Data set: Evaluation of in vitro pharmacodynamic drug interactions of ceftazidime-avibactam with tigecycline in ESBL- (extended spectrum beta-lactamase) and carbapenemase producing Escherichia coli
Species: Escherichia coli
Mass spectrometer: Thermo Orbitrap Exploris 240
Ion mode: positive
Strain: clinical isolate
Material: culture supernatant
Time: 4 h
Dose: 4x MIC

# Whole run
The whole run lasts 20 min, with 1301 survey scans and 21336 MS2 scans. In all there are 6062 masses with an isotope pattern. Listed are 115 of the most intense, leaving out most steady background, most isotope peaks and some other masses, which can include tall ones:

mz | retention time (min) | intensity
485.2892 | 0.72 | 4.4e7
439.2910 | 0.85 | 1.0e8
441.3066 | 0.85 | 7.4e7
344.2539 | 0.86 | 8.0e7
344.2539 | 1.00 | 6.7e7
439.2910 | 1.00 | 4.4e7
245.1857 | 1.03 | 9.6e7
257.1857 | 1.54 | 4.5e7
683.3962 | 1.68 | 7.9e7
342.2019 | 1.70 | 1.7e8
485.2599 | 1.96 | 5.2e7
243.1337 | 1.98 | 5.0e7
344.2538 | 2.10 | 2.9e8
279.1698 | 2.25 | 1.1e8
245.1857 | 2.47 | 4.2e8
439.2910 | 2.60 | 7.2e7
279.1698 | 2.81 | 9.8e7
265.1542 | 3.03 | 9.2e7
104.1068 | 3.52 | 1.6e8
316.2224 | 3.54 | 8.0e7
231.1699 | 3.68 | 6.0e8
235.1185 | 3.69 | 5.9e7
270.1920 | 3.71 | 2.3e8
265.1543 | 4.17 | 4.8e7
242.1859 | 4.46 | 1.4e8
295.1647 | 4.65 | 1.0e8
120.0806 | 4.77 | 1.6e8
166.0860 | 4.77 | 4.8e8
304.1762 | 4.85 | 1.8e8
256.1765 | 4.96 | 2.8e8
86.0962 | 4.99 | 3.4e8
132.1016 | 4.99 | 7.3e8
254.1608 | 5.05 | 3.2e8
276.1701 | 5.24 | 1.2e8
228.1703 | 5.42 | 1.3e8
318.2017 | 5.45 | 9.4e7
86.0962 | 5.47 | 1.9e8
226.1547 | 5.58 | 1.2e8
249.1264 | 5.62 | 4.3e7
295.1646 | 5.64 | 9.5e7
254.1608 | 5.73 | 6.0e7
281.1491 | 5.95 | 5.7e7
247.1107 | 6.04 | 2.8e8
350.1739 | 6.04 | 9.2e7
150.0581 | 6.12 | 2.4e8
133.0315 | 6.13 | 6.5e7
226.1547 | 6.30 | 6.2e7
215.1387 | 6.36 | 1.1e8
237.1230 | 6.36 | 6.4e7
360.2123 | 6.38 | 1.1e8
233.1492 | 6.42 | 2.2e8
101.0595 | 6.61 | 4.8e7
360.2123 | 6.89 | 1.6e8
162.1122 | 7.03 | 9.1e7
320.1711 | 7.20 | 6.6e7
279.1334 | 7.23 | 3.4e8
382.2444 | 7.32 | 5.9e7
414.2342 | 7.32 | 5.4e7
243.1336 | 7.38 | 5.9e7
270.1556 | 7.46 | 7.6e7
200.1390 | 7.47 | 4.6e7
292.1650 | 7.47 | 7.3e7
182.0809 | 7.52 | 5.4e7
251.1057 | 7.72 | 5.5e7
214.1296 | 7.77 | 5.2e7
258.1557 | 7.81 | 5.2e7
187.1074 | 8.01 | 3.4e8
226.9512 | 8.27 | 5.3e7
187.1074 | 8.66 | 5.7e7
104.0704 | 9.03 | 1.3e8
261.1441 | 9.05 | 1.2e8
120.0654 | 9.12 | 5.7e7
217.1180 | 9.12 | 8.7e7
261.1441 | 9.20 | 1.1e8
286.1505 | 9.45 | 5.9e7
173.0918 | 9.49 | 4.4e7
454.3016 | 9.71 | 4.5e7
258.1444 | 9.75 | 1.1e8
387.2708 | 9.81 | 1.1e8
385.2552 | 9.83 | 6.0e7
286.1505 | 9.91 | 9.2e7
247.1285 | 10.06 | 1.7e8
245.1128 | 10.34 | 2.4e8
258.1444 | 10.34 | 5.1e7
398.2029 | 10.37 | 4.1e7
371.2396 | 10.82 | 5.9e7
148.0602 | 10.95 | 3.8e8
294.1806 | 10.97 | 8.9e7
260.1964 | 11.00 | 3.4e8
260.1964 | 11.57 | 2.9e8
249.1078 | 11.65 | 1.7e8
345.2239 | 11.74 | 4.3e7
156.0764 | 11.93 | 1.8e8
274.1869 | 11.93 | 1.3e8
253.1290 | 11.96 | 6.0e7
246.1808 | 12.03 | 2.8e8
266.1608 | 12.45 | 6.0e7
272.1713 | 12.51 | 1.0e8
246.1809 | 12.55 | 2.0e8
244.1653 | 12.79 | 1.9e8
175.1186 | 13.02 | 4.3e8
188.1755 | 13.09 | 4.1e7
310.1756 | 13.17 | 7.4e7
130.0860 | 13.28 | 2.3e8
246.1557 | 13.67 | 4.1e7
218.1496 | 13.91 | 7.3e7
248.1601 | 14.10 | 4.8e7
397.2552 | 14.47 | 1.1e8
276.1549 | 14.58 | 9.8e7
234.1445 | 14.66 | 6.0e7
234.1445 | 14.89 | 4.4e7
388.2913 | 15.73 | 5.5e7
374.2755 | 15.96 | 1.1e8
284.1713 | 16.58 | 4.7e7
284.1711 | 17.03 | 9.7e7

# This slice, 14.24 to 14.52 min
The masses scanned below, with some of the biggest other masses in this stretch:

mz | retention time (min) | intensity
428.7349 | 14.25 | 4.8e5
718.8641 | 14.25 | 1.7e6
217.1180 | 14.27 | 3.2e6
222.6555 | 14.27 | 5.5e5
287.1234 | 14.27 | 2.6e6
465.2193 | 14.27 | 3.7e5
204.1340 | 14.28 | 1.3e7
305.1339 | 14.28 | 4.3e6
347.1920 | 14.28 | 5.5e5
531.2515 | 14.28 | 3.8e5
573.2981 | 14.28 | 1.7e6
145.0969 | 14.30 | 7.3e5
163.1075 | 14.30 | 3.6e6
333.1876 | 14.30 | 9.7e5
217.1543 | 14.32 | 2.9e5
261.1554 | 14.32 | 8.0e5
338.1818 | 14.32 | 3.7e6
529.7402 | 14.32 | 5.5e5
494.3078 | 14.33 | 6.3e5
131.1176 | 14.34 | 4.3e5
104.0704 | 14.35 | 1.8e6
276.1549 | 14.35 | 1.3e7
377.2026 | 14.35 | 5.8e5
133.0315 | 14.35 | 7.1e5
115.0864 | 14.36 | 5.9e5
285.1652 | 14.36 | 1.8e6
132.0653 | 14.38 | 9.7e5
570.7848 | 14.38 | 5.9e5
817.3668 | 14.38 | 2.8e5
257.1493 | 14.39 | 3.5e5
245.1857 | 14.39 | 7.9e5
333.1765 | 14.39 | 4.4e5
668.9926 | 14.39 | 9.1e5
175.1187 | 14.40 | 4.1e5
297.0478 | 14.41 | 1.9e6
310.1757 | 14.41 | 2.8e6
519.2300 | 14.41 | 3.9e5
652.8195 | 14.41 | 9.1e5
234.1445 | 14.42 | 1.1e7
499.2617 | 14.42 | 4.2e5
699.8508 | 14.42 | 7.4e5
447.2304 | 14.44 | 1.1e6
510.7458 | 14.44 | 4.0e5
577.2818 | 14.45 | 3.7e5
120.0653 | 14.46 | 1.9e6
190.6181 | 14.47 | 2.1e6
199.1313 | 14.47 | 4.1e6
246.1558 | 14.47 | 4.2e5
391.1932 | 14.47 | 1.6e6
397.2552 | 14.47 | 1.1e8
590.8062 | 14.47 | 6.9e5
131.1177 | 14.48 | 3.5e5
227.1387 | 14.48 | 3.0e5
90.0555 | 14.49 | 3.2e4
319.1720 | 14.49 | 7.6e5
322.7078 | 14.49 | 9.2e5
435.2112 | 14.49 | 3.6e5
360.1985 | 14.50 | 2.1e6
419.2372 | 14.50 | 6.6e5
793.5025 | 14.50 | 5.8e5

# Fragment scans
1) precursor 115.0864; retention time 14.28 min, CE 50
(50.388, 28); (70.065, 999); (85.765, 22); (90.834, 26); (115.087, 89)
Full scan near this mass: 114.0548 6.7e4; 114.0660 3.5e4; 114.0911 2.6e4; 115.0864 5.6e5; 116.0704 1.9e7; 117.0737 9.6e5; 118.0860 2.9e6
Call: The ion is C5H11N2O+. Confidence 0.98. Likely class: Carboxylic acids and derivatives. This scan alone may not settle the call.
Fragment ions: 115.087 = C5H11N2O+ precursor; 70.065 = C4H8N+ (loss of CH3NO)

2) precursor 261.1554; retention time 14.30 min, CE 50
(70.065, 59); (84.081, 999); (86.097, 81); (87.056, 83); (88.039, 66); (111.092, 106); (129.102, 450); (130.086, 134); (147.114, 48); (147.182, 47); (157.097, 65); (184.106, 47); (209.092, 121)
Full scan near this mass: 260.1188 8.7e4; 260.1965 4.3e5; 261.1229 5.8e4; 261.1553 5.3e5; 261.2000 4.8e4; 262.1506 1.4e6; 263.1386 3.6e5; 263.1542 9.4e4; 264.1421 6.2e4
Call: [M+H]+ of C10H20N4O4; a weak lead is Asparaginyl-Lysine, NCCCCC(NC(=O)C(N)CC(N)=O)C(=O)O or something close to it. Confidence 0.66. Likely class: Carboxylic acids and derivatives.
Fragment ions: 157.097 = C7H13N2O2+ (loss of C3H8N2O2); 130.086 = C6H12NO2+ (loss of C4H9N3O2); 129.102 = C6H13N2O+ (loss of C4H8N2O3); 111.092 = C6H11N2+ (loss of C4H10N2O4); 88.039 = C3H6NO2+ (loss of C7H15N3O2); 87.056 = C3H7N2O+ (loss of C7H14N2O3); 86.097 = C5H12N+ (loss of C5H9N3O4); 84.081 = C5H10N+ (loss of C5H11N3O4); 70.065 = C4H8N+ (loss of C6H13N3O4)

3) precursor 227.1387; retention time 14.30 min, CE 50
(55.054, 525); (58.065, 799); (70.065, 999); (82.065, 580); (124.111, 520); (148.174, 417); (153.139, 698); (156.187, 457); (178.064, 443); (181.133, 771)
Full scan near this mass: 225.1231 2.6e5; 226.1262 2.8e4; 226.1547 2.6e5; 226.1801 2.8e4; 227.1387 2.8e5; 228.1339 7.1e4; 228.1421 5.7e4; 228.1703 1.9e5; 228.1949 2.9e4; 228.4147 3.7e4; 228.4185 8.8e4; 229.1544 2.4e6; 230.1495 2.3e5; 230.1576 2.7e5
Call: C11H19N2O3+; most likely C11H18N2O3 as [M+H]+. No structure assigned. Confidence 0.75. Likely class: Carboxylic acids and derivatives.
Fragment ions: 181.133 = C10H17N2O+ (loss of CH2O2); 153.139 = C9H17N2+ (loss of C2H2O3); 124.111 = C8H14N+ (loss of C3H5NO3); 82.065 = C5H8N+ (loss of C6H11NO3); 70.065 = C4H8N+ (loss of C7H11NO3); 58.065 = C3H8N+ (loss of C8H11NO3); 55.054 = C4H7+ (loss of C7H12N2O3)

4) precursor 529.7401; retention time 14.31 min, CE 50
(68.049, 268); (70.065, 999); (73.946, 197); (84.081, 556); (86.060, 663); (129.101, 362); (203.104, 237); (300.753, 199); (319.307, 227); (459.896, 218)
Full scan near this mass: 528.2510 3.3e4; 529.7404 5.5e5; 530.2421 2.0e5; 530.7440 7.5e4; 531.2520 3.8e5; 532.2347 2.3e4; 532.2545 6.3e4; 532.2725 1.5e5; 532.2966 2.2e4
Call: Low-mass fragments fit 86.060 C4H8NO+, 84.081 C5H10N+, 70.065 C4H8N+, 68.049 C4H6N+.

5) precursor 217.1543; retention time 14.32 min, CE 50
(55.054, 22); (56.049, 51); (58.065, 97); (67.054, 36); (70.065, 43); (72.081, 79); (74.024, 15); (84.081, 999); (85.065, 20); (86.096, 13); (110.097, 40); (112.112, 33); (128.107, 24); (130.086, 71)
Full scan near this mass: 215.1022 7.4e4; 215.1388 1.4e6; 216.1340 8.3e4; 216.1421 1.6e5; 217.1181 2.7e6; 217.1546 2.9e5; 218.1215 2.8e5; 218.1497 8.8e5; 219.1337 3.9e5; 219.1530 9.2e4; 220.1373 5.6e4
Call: [M+H]+ of C10H20N2O3; best candidate, uncertain: N2-acetyl,N6,N6-dimethyllysine, CC(=O)NC(CCCCN(C)C)C(=O)O. Confidence 0.67. Likely class: Carboxylic acids and derivatives. The spectrum may be mixed.
Possible structures for C10H20N2O3 [M+H]+ (probability): N2-acetyl,N6,N6-dimethyllysine, CC(=O)NC(CCCCN(C)C)C(=O)O, p=0.67; other, p=0.33
Fragment ions: 130.086 = C6H12NO2+ (loss of C4H9NO); 84.081 = C5H10N+ (loss of C5H11NO3); 72.081 = C4H10N+ (loss of C6H11NO3); 70.065 = C4H8N+ (loss of C6H13NO3); 58.065 = C3H8N+ (loss of C7H13NO3); 56.049 = C3H6N+ (loss of C7H15NO3)

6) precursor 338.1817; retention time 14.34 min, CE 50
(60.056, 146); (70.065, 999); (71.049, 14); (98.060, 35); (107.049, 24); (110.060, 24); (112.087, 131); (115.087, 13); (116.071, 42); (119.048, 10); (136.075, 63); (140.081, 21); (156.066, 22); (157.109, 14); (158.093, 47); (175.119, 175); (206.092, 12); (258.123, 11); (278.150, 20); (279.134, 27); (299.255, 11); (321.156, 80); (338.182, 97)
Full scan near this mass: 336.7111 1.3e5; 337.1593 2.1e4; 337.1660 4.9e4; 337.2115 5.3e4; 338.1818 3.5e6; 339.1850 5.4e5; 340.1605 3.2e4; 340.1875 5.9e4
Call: [M+H]+ of C15H23N5O4; a weak lead is Arginyltyrosine, N=C(N)NCCCC(N)C(=O)NC(Cc1ccc(O)cc1)C(=O)O or something close to it. Confidence 0.51. Likely class: Carboxylic acids and derivatives.
Possible structures for C15H23N5O4 [M+H]+ (probability): Arginyltyrosine, N=C(N)NCCCC(N)C(=O)NC(Cc1ccc(O)cc1)C(=O)O, p=0.13; Kyotorphin, N=C(N)NCCCC(NC(=O)C(N)Cc1ccc(O)cc1)C(=O)O, p=0.10; other, p=0.77
Fragment ions: 338.182 = C15H24N5O4+ precursor; 321.156 = C15H21N4O4+ (loss of NH3); 175.119 = C6H15N4O2+ (loss of C9H9NO2); 158.093 = C6H12N3O2+ (loss of C9H12N2O2); 136.075 = C8H10NO+; 116.071 = C5H10NO2+; 112.087 = C5H10N3+; 70.065 = C4H8N+

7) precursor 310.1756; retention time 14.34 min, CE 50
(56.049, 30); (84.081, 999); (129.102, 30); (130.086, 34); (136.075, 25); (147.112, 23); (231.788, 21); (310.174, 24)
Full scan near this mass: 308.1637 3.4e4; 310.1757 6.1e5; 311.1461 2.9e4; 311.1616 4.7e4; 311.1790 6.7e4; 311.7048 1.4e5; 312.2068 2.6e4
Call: [M+H]+ of C15H23N3O4; a weak lead is H-Lys-Tyr-OH, NCCCCC(N)C(=O)NC(Cc1ccc(O)cc1)C(=O)O or something close to it. Confidence 0.52. Likely class: Carboxylic acids and derivatives.
Possible structures for C15H23N3O4 [M+H]+ (probability): H-Lys-Tyr-OH, NCCCCC(N)C(=O)NC(Cc1ccc(O)cc1)C(=O)O, p=0.29; tyrosyllysine, NCCCCC(NC(=O)C(N)Cc1ccc(O)cc1)C(=O)O, p=0.07; other, p=0.64
Fragment ions: 310.174 = C15H24N3O4+ precursor; 84.081 = C5H10N+

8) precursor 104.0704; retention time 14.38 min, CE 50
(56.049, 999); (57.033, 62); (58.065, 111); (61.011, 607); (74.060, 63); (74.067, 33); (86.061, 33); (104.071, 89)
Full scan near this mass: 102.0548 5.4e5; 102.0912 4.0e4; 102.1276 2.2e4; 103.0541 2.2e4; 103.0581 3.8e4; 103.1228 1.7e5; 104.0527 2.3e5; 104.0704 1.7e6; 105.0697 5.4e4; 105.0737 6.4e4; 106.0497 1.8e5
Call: C4H10NO2+; most likely C4H9NO2 as [M+H]+. No structure assigned. Confidence 0.86.
Possible structures for C4H9NO2 [M+H]+ (probability): (3-aminooxetan-3-yl)methanol, NC1(CO)COC1, p=0.11; other, p=0.89
Fragment ions: 104.071 = C4H10NO2+ precursor; 74.060 = C3H8NO+ (loss of CH2O); 58.065 = C3H8N+ (loss of CH2O2); 57.033 = C3H5O+ (loss of CH5NO); 56.049 = C3H6N+ (loss of CH4O2)

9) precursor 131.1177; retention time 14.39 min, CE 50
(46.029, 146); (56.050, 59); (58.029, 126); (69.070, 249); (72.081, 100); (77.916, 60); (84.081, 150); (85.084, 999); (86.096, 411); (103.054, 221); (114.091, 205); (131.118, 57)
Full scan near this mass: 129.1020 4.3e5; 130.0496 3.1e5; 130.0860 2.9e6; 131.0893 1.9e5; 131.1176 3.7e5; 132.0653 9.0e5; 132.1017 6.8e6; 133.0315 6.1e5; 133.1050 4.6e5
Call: The ion is C6H15N2O+. Confidence 1.00. Likely class: Carboxylic acids and derivatives.
Fragment ions: 131.118 = C6H15N2O+ precursor; 114.091 = C6H12NO+ (loss of NH3); 86.096 = C5H12N+ (loss of CH3NO); 84.081 = C5H10N+ (loss of CH5NO); 72.081 = C4H10N+ (loss of C2H5NO); 69.070 = C5H9+ (loss of CH6N2O); 58.029 = C2H4NO+ (loss of C4H11N); 56.050 = C3H6N+ (loss of C3H9NO); 46.029 = CH4NO+ (loss of C5H11N)

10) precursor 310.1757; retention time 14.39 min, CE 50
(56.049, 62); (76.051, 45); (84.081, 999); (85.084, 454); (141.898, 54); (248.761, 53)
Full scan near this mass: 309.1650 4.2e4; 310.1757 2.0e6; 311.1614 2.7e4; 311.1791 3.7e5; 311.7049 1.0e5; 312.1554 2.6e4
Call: [M+H]+ of C15H23N3O4; a weak lead is H-Lys-Tyr-OH, NCCCCC(N)C(=O)NC(Cc1ccc(O)cc1)C(=O)O or something close to it. Confidence 0.52. Likely class: Carboxylic acids and derivatives.
Possible structures for C15H23N3O4 [M+H]+ (probability): H-Lys-Tyr-OH, NCCCCC(N)C(=O)NC(Cc1ccc(O)cc1)C(=O)O, p=0.30; tyrosyllysine, NCCCCC(NC(=O)C(N)Cc1ccc(O)cc1)C(=O)O, p=0.07; other, p=0.63
Fragment ions: 84.081 = C5H10N+; 56.049 = C3H6N+

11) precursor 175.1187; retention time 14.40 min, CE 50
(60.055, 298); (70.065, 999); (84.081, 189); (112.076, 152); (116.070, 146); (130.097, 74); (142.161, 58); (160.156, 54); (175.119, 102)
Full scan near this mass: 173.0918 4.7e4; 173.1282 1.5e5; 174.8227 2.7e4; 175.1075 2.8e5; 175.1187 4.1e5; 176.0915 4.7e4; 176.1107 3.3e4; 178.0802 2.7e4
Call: Likely Arginine, NC(N)=NCCCC(N)C(=O)O (C6H14N4O2, [M+H]+). Confidence 0.81. Likely class: Carboxylic acids and derivatives.
Possible structures for C6H14N4O2 [M+H]+ (probability): Arginine, NC(N)=NCCCC(N)C(=O)O, p=0.81; other, p=0.19
Fragment ions: 175.119 = C6H15N4O2+ precursor; 130.097 = C5H12N3O+ (loss of CH3NO); 116.070 = C5H10NO2+ (loss of CH5N3); 84.081 = C5H10N+ (loss of CH5N3O2); 70.065 = C4H8N+ (loss of C2H7N3O2)

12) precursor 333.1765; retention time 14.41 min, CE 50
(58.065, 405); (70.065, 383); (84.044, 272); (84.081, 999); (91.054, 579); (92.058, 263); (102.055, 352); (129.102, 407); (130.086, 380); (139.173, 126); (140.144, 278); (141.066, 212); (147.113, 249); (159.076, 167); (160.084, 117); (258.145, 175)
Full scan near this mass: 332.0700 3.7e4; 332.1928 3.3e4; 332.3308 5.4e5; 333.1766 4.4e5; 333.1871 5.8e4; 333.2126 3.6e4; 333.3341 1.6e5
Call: C13H25N4O6+; most likely C13H24N4O6 as [M+H]+. No structure assigned. Confidence 0.98. Likely class: Polypeptides.
Fragment ions: 258.145 = C11H20N3O4+ (loss of C2H5NO2); 159.076 = C6H11N2O3+ (loss of C7H14N2O3); 147.113 = C6H15N2O2+ (loss of C7H10N2O4); 141.066 = C6H9N2O2+ (loss of C7H16N2O4); 140.144 = C9H18N+ (loss of C4H7N3O6); 130.086 = C6H12NO2+; 129.102 = C6H13N2O+; 102.055 = C4H8NO2+; 91.054 = C7H7+; 84.081 = C5H10N+; 84.044 = C4H6NO+; 70.065 = C4H8N+; 58.065 = C3H8N+

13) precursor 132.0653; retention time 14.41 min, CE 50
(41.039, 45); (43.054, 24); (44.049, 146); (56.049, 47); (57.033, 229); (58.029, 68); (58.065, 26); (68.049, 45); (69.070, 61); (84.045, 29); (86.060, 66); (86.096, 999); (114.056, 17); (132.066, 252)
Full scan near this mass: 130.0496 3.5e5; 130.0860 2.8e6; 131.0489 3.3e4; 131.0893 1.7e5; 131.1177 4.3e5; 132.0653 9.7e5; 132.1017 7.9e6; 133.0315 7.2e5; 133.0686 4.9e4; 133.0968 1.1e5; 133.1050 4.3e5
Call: The ion is C5H10NO3+. Much of the strong signal is not assigned to this ion. The spectrum may be mixed.

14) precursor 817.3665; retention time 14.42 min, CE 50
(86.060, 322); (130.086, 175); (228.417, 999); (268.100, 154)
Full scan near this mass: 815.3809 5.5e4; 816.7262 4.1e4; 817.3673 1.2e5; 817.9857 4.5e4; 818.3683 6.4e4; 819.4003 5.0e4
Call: Best ion formula, uncertain: C32H53N10O15+. This scan alone may not settle the call. Much of the strong signal is not assigned to this ion.

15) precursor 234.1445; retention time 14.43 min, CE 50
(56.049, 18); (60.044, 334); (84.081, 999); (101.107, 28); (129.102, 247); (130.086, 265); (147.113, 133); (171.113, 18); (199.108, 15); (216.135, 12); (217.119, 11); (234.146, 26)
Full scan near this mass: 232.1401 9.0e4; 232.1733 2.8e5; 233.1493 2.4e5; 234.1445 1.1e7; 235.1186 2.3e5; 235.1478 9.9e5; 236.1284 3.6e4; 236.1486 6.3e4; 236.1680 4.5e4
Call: Likely Seryl-lysine, NCCCCC(NC(=O)C(N)CO)C(=O)O or a close isomer (C9H19N3O4, [M+H]+). Confidence 0.78. Likely class: Carboxylic acids and derivatives.
Fragment ions: 234.146 = C9H20N3O4+ precursor; 147.113 = C6H15N2O2+ (loss of C3H5NO2); 130.086 = C6H12NO2+ (loss of C3H8N2O2); 129.102 = C6H13N2O+ (loss of C3H7NO3); 84.081 = C5H10N+ (loss of C4H10N2O4); 60.044 = C2H6NO+ (loss of C7H14N2O3)

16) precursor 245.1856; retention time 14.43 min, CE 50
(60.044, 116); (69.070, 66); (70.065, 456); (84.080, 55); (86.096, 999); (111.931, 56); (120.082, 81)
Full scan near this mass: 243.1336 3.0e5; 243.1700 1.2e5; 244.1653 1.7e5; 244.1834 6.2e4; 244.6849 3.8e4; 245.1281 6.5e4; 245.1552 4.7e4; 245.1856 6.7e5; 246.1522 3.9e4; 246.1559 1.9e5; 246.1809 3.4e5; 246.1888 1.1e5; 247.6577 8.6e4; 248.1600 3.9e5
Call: [M+H]+ of C12H24N2O3; a weak lead is H-Leu-Ile-OH, CCC(C)C(NC(=O)C(N)CC(C)C)C(=O)O or something close to it. Confidence 0.56. Likely class: Carboxylic acids and derivatives.
Fragment ions: 86.096 = C5H12N+ (loss of C7H13NO3); 84.080 = C5H10N+ (loss of C7H15NO3); 70.065 = C4H8N+ (loss of C8H17NO3); 69.070 = C5H9+ (loss of C7H16N2O3); 60.044 = C2H6NO+ (loss of C10H19NO2)

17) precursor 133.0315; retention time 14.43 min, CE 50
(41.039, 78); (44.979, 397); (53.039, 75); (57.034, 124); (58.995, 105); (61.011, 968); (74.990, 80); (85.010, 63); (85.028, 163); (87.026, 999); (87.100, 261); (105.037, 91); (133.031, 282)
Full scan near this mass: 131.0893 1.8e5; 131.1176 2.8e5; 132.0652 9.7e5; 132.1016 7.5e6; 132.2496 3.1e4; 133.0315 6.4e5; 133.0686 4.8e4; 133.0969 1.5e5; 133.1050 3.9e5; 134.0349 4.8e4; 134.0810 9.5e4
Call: C5H9O2S+; most likely C5H8O2S as [M+H]+. No structure assigned. Confidence 0.73. The spectrum may be mixed.
Possible structures for C5H8O2S [M+H]+ (probability): 3-methylsulfanyloxolan-2-one, CSC1CCOC1=O, p=0.19; other, p=0.81
Fragment ions: 133.031 = C5H9O2S+ precursor; 105.037 = C4H9OS+ (loss of CO); 87.026 = C4H7S+ (loss of CH2O2); 85.028 = C4H5O2+ (loss of CH4S); 85.010 = C4H5S+ (loss of CH4O2); 74.990 = C2H3OS+ (loss of C3H6O); 61.011 = C2H5S+ (loss of C3H4O2); 58.995 = C2H3S+ (loss of C3H6O2); 57.034 = C3H5O+ (loss of C2H4OS); 53.039 = C4H5+ (loss of CH4O2S); 44.979 = CHS+ (loss of C4H8O2); 41.039 = C3H5+ (loss of C2H4O2S)

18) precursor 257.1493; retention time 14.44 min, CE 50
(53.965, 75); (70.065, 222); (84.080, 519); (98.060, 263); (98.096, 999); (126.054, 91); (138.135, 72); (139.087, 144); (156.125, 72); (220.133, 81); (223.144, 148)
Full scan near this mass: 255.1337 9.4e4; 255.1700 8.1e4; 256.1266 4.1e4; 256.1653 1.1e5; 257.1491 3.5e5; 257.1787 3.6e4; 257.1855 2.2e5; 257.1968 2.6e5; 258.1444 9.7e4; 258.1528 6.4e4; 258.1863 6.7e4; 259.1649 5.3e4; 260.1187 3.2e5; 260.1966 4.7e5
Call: C12H21N2O4+; most likely C12H20N2O4 as [M+H]+. No structure assigned. Confidence 0.73. Likely class: Carboxylic acids and derivatives. The spectrum may be mixed.
Possible structures for C12H20N2O4 [M+H]+ (probability): CCC(C)C(NC(=O)CN1CCCC1=O)C(=O)O, p=0.10; CC(C)CC(NC(=O)C1CCCN1C=O)C(=O)O (in silico), p=0.06; CCC(C)C(NC(=O)C1CCCN1C=O)C(=O)O (in silico), p=0.05; CC(C)CC(NC(=O)CN1CCCC1=O)C(=O)O, p=0.03; other, p=0.76
Fragment ions: 139.087 = C7H11N2O+ (loss of C5H10O3); 126.054 = C6H8NO2+ (loss of C6H13NO2); 98.096 = C6H12N+ (loss of C6H9NO4); 98.060 = C5H8NO+ (loss of C7H13NO3); 84.080 = C5H10N+ (loss of C7H11NO4); 70.065 = C4H8N+ (loss of C8H13NO4)

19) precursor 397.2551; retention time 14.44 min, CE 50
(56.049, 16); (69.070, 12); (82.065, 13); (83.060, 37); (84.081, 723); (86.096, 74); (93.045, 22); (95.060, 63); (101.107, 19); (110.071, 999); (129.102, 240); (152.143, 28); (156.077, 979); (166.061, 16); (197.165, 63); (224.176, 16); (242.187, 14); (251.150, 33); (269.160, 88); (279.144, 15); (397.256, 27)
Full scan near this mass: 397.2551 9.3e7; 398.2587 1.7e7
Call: [M+H]+ of C18H32N6O4; a weak lead is CC(C)CC(NC(=O)C(Cc1cnc[nH]1)NC(=O)C(N)CCCCN)C(=O)O or something close to it. Confidence 0.53. Likely class: Polypeptides.
Fragment ions: 397.256 = C18H33N6O4+ precursor; 269.160 = C12H21N4O3+ (loss of C6H12N2O); 197.165 = C11H21N2O+; 156.077 = C6H10N3O2+; 129.102 = C6H13N2O+; 110.071 = C5H8N3+; 95.060 = C5H7N2+; 86.096 = C5H12N+; 84.081 = C5H10N+

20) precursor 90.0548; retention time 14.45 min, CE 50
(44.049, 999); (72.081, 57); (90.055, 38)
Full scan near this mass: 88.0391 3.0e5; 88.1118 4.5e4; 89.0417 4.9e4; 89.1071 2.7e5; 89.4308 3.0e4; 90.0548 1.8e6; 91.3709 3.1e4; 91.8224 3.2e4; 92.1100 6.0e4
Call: [M+H]+ of C3H7NO2; best candidate, uncertain: Alanine, CC(N)C(=O)O. Confidence 0.51. Likely class: Carboxylic acids and derivatives.
Possible structures for C3H7NO2 [M+H]+ (probability): Alanine, CC(N)C(=O)O, p=0.51; Sarcosine, CNCC(=O)O, p=0.13; other, p=0.36
Fragment ions: 90.055 = C3H8NO2+ precursor; 44.049 = C2H6N+ (loss of CH2O2)

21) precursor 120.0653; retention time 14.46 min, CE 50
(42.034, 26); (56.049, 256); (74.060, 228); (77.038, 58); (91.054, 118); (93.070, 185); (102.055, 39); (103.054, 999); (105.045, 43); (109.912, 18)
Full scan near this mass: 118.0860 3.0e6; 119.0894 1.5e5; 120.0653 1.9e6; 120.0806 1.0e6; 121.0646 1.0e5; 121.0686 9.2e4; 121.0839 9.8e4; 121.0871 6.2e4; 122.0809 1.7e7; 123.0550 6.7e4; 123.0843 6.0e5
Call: The ion is C4H10NO3+.

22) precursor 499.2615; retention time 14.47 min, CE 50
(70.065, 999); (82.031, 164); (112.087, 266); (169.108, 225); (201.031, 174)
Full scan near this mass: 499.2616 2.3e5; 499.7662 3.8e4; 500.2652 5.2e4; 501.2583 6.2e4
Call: The ion is C20H35N8O7+. Confidence 0.97. Likely class: Polypeptides. This scan alone may not settle the call.
Fragment ions: 169.108 = C7H13N4O+; 112.087 = C5H10N3+; 70.065 = C4H8N+

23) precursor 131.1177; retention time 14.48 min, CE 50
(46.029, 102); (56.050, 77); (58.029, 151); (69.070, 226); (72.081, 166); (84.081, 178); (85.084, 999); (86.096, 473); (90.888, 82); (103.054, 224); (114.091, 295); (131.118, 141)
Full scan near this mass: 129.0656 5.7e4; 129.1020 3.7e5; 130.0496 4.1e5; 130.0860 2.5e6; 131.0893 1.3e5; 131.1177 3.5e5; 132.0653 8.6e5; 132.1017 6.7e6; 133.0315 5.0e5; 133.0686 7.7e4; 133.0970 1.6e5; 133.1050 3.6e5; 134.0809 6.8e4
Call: The ion is C6H15N2O+. Confidence 1.00. Likely class: Carboxylic acids and derivatives.
Fragment ions: 131.118 = C6H15N2O+ precursor; 114.091 = C6H12NO+ (loss of NH3); 86.096 = C5H12N+ (loss of CH3NO); 84.081 = C5H10N+ (loss of CH5NO); 72.081 = C4H10N+ (loss of C2H5NO); 69.070 = C5H9+ (loss of CH6N2O); 58.029 = C2H4NO+ (loss of C4H11N); 56.050 = C3H6N+ (loss of C3H9NO); 46.029 = CH4NO+ (loss of C5H11N)

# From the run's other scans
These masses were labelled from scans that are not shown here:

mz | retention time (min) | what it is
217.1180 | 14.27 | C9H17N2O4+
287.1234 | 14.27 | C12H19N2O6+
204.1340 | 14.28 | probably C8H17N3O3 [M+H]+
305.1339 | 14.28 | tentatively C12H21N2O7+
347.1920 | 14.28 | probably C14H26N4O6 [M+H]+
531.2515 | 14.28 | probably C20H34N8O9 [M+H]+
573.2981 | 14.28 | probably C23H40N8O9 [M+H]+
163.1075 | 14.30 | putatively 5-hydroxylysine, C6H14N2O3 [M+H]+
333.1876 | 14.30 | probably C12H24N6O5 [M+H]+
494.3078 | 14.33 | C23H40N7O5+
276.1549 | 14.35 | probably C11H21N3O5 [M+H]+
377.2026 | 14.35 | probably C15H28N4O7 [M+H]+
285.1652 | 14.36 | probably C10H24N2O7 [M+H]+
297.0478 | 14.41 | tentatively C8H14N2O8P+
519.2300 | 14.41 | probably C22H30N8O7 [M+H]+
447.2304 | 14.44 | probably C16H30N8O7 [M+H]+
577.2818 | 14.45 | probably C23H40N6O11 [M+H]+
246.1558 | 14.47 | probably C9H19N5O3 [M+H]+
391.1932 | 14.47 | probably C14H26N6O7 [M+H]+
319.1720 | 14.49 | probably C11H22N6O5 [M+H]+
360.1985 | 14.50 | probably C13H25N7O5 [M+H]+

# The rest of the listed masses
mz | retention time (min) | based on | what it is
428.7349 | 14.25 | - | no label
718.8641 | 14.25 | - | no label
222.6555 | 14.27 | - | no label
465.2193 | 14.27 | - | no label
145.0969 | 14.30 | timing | probably [M+H-H2O]+ of the molecule that gives 163.1075 (putatively 5-hydroxylysine)
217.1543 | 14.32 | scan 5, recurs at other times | tentatively N2-acetyl,N6,N6-dimethyllysine, C10H20N2O3 [M+H]+ (the spectrum may be mixed) (perhaps background, or a peak's tail)
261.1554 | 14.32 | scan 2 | tentatively Asparaginyl-Lysine or an isomer, C10H20N4O4 [M+H]+
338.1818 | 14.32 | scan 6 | tentatively Arginyltyrosine or an isomer, C15H23N5O4 [M+H]+
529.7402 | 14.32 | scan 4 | no label
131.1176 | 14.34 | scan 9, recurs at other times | C6H15N2O+ (perhaps background, or a peak's tail)
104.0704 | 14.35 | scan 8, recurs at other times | probably C4H9NO2 [M+H]+ (perhaps background, or a peak's tail)
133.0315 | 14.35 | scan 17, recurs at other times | probably C5H8O2S [M+H]+ (the spectrum may be mixed) (perhaps background, or a peak's tail)
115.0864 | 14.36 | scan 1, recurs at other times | probably C5H11N2O+ (perhaps background, or a peak's tail)
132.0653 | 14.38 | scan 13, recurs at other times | probably C5H10NO3+ (the spectrum may be mixed) (perhaps background, or a peak's tail)
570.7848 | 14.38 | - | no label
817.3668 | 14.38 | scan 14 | tentatively C32H53N10O15+ (the spectrum may be mixed)
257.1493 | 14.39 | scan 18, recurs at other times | probably C12H20N2O4 [M+H]+ (the spectrum may be mixed) (perhaps background, or a peak's tail)
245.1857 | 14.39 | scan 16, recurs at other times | tentatively H-Leu-Ile-OH or an isomer, C12H24N2O3 [M+H]+ (perhaps background, or a peak's tail)
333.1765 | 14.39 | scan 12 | probably C13H24N4O6 [M+H]+
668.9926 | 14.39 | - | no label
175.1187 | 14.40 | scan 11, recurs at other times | likely Arginine, C6H14N4O2 [M+H]+ (perhaps background, or a peak's tail)
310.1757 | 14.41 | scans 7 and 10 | tentatively H-Lys-Tyr-OH or an isomer, C15H23N3O4 [M+H]+
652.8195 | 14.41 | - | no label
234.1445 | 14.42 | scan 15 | likely Seryl-lysine or an isomer, C9H19N3O4 [M+H]+
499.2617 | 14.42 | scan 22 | probably C20H35N8O7+
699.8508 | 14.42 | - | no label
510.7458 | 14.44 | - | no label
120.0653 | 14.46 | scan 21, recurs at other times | probably C4H10NO3+ (perhaps background, or a peak's tail)
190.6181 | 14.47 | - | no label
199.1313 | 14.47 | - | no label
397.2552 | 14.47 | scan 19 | tentatively CC(C)CC(NC(=O)C(Cc1cnc[nH]1)NC(=O)C(N)CCCCN)C(=O)O or an isomer, C18H32N6O4 [M+H]+
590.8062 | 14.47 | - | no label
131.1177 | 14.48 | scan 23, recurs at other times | C6H15N2O+ (perhaps background, or a peak's tail)
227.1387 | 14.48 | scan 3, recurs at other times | probably C11H18N2O3 [M+H]+ (perhaps background, or a peak's tail)
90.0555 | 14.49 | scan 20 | tentatively Alanine, C3H7NO2 [M+H]+
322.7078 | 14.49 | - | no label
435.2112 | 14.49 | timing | probably [M+K]+ of the molecule that gives 397.2552 (C18H32N6O4)
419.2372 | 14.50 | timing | probably [M+Na]+ of the molecule that gives 397.2552 (C18H32N6O4)
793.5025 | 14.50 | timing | probably [2M+H]+ of the molecule that gives 397.2552 (C18H32N6O4)

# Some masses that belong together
- At 14.30 min, 2 masses probably come from one molecule, putatively 5-hydroxylysine (C6H14N2O3): 163.1075 [M+H]+ and 145.0969 [M+H-H2O]+.
- At 14.47 min, 4 masses probably come from one molecule, tentatively CC(C)CC(NC(=O)C(Cc1cnc[nH]1)NC(=O)C(N)CCCCN)C(=O)O or an isomer (C18H32N6O4): 397.2552 [M+H]+, 419.2372 [M+Na]+, 435.2112 [M+K]+ and 793.5025 [2M+H]+.